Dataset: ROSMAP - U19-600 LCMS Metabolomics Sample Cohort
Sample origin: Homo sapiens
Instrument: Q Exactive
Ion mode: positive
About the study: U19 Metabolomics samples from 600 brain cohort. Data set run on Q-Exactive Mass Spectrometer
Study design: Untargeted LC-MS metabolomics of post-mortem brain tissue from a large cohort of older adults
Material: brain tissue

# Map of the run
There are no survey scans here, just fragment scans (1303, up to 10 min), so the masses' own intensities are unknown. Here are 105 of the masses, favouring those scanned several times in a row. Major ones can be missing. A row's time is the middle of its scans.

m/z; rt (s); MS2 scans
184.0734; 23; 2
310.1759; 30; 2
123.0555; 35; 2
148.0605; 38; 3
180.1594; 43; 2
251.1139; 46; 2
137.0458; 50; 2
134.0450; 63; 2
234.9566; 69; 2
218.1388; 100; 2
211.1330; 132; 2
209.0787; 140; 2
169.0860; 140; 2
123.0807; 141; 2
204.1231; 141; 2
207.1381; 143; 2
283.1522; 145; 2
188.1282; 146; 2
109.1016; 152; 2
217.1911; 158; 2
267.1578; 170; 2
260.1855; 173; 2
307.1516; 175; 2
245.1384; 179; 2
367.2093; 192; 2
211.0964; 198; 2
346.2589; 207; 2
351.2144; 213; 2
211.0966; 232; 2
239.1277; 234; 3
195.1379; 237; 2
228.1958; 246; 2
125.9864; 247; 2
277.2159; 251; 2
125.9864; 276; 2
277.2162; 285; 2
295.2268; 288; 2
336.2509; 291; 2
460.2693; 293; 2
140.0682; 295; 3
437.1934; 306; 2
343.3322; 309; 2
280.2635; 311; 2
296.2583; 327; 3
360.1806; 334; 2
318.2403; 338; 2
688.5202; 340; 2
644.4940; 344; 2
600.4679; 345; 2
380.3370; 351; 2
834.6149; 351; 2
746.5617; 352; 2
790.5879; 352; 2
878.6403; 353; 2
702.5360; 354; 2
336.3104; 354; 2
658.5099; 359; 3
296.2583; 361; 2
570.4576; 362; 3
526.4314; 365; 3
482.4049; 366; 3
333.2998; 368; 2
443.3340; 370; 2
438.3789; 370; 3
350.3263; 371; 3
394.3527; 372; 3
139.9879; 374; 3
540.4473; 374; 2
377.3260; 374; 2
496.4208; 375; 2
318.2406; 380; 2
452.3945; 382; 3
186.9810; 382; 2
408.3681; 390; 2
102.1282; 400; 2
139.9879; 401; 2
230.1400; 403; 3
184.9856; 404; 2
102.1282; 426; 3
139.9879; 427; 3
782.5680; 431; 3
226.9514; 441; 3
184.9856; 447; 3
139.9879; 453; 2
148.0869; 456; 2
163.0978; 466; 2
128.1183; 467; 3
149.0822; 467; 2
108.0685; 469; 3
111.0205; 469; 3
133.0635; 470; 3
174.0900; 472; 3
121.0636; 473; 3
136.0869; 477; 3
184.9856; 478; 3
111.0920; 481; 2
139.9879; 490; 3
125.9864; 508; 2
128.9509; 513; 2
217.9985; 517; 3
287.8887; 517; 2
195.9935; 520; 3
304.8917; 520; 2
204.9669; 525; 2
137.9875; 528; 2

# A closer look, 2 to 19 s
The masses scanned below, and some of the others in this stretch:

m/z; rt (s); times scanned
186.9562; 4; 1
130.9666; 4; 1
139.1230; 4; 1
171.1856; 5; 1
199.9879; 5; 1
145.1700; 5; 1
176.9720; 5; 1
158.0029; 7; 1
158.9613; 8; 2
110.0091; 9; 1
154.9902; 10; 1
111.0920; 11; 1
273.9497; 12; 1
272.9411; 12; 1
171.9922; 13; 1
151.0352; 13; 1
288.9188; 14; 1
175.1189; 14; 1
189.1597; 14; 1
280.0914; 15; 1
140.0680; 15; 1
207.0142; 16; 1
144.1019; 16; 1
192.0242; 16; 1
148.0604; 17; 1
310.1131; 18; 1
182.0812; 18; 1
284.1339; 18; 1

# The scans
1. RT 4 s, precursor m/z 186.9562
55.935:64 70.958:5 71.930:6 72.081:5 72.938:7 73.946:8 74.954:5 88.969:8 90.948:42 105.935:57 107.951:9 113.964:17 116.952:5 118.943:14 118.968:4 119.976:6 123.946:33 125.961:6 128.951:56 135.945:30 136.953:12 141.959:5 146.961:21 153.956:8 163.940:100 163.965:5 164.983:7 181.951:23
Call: Reads as inorganic or metal-containing ion.

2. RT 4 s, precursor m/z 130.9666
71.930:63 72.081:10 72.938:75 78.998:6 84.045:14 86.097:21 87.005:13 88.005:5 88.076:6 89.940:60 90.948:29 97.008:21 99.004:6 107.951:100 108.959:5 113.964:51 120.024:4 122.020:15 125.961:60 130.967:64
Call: Probably not a sample metabolite as such: iron adduct ion, FeC2H5NO2+.

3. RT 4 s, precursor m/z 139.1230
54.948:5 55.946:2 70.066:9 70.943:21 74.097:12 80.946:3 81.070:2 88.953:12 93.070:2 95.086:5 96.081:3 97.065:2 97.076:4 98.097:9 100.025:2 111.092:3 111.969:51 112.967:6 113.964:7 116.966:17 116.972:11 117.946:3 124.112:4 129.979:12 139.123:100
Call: Best ion formula, uncertain: C8H15N2+. Another ion of the same compound would help confirm this. Some main peaks are unassigned, so the spectrum may be mixed.

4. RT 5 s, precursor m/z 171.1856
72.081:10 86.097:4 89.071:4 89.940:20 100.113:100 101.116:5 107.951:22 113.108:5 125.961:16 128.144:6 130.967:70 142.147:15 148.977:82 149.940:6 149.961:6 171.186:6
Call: The ion is C10H23N2+. A better scan would help confirm this. Some main peaks are unassigned, so the spectrum may be mixed.

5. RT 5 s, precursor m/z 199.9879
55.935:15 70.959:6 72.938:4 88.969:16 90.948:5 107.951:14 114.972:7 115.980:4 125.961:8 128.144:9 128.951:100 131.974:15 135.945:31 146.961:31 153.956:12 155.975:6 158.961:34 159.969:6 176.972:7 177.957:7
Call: Reads as inorganic or metal-containing ion.

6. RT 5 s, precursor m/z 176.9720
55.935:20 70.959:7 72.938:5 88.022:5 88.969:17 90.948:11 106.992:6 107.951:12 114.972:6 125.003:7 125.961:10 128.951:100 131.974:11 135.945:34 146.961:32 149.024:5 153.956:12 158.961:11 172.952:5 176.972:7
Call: Reads as inorganic or metal-containing ion.

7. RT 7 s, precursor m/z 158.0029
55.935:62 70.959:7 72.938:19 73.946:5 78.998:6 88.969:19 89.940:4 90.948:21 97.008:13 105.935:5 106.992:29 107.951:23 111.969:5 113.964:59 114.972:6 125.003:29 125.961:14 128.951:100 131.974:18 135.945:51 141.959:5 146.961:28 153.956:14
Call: Reads as inorganic or metal-containing ion.

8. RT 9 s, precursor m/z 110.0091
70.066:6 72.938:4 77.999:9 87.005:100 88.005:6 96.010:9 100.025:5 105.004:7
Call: Probably not a sample metabolite as such: magnesium adduct ion, MgC3H4NO2+.

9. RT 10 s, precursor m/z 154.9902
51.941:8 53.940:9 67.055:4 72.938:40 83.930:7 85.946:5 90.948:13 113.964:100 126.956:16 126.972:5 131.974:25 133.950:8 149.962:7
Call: Reads as inorganic or metal-containing ion.

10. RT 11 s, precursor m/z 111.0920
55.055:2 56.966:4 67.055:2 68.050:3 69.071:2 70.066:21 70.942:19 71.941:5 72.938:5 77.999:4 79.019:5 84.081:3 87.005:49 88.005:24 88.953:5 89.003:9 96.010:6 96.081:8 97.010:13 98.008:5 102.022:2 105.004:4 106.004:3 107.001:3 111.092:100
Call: Best ion formula, uncertain: C6H11N2+. A better scan would help confirm this.

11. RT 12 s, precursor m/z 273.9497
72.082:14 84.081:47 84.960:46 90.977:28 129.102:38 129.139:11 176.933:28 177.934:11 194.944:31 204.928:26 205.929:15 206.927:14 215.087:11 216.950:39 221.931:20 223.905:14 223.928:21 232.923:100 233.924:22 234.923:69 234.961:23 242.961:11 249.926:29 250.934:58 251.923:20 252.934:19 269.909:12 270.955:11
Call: Reads as inorganic or metal-containing ion.

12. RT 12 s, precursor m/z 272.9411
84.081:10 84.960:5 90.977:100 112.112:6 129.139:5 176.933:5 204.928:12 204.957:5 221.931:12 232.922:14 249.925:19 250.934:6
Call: Reads as inorganic or metal-containing ion.

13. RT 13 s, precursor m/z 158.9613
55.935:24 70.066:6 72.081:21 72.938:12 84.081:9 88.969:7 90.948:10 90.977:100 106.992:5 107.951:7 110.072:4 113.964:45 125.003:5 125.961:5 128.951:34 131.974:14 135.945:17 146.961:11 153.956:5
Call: Reads as salt cluster ion.

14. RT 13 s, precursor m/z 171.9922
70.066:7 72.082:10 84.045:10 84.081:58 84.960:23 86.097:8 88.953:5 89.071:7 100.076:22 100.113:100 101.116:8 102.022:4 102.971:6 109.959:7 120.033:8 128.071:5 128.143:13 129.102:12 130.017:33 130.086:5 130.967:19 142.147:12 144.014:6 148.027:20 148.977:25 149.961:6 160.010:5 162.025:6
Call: Probably not a sample metabolite as such: iron adduct ion, FeC4H8N2O2+. A better scan would help confirm this.

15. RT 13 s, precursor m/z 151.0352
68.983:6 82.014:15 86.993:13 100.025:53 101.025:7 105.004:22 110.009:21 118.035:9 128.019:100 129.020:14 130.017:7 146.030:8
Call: Probably not a sample metabolite as such: magnesium adduct ion, MgC5H7N2O2+.

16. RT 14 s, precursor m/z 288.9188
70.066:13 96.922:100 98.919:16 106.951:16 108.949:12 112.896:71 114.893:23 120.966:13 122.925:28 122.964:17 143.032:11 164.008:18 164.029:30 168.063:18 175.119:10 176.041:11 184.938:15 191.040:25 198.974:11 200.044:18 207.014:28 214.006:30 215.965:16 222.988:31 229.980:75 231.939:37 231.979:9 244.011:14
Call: Reads as inorganic or metal-containing ion.

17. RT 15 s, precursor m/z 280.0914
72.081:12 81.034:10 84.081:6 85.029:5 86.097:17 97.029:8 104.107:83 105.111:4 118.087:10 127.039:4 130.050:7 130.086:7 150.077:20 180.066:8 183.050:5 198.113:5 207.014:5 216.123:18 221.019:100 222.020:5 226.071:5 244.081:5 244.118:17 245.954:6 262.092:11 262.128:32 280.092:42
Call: [M+Na]+ of C8H20NO6P; best candidate, uncertain: Glycero-3-phosphocholine, C[N+](C)(C)CCOP(=O)([O-])OCC(O)CO.
Fragment ions:
280.092: C8H20NNaO6P+ (precursor)
221.019: C5H11NaO6P+ (C3H9N lost)
130.086: C6H12NO2+
130.050: C5H8NO3+
127.039: C6H7O3+
118.087: C5H12NO2+
104.107: C5H14NO+
97.029: C5H5O2+
86.097: C5H12N+
85.029: C4H5O2+
84.081: C5H10N+
81.034: C5H5O+
72.081: C4H10N+
Possible structures for C8H20NO6P [M+Na]+ (probability):
Glycero-3-phosphocholine, C[N+](C)(C)CCOP(=O)([O-])OCC(O)CO 58%
other 42%

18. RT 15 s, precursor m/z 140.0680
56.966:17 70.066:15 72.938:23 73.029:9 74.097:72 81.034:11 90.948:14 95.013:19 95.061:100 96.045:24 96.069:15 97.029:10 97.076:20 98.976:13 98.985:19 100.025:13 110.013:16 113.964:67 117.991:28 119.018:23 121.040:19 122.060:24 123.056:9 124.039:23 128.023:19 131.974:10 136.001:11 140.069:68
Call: Reads as inorganic or metal-containing ion. A better scan would help confirm this.

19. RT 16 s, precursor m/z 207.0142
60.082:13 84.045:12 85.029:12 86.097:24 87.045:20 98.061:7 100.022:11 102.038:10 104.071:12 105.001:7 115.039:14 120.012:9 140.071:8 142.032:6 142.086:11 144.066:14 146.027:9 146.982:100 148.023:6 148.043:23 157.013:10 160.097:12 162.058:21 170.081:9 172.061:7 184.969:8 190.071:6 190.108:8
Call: Best ion formula, uncertain: C5H9KN2NaO3+. Another ion of the same compound would help confirm this.

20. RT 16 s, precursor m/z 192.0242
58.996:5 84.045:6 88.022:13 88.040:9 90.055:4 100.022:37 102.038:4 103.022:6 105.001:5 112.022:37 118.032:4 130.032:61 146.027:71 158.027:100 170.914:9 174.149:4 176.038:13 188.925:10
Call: Tentative formulas, best first: C6H11NO2PS+, score 0.33. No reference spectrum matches.

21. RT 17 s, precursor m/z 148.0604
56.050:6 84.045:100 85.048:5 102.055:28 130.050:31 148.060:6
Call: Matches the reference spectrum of glutamic acid. Formula C5H9NO4, ion [M+H]+, structure NC(CCC(=O)O)C(=O)O.
Fragment ions:
148.060: C5H10NO4+ (precursor)
130.050: C5H8NO3+ (H2O lost)
102.055: C4H8NO2+ (CH2O2 lost)
84.045: C4H6NO+ (CH2O2 + H2O lost)
56.050: C3H6N+ (C2H4O4 lost)

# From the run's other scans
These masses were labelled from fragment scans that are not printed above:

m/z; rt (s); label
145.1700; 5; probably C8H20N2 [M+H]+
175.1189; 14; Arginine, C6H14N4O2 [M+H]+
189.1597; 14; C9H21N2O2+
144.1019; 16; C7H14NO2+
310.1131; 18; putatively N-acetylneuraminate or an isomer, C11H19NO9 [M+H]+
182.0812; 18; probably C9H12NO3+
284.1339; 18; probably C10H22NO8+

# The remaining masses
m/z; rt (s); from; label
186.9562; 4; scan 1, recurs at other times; probably an inorganic or metal-containing ion (perhaps background, or a peak's tail)
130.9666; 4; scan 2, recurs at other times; probably an iron adduct ion (perhaps background, or a peak's tail)
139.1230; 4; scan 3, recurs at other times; tentatively C8H15N2+ (the spectrum may be mixed) (perhaps background, or a peak's tail)
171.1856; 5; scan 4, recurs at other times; probably C10H23N2+ (the spectrum may be mixed) (perhaps background, or a peak's tail)
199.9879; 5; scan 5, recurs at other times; probably an inorganic or metal-containing ion (perhaps background, or a peak's tail)
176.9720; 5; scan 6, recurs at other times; probably an inorganic or metal-containing ion (perhaps background, or a peak's tail)
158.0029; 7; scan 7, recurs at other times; probably an inorganic or metal-containing ion (perhaps background, or a peak's tail)
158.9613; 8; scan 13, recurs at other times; probably a salt cluster ion (perhaps background, or a peak's tail)
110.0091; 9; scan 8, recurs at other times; probably a magnesium adduct ion (perhaps background, or a peak's tail)
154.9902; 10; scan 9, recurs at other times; probably an inorganic or metal-containing ion (perhaps background, or a peak's tail)
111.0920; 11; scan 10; tentatively C6H11N2+
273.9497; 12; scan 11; probably an inorganic or metal-containing ion
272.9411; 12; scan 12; probably an inorganic or metal-containing ion
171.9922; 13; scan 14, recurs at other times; probably an iron adduct ion (perhaps background, or a peak's tail)
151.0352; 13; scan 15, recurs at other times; probably a magnesium adduct ion (perhaps background, or a peak's tail)
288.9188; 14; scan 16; probably an inorganic or metal-containing ion
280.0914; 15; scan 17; tentatively Glycero-3-phosphocholine, C8H20NO6P [M+Na]+
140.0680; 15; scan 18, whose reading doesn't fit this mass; no label
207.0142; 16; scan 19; tentatively C5H9KN2NaO3+
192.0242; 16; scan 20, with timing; probably [M+2Na-H]+ of the molecule that gives 148.0604 (putatively glutamic acid)
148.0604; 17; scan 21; putatively glutamic acid, C5H9NO4 [M+H]+

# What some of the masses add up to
- At 17 s, 2 masses probably come from one molecule, putatively glutamic acid (C5H9NO4): 148.0604 [M+H]+ and 192.0242 [M+2Na-H]+.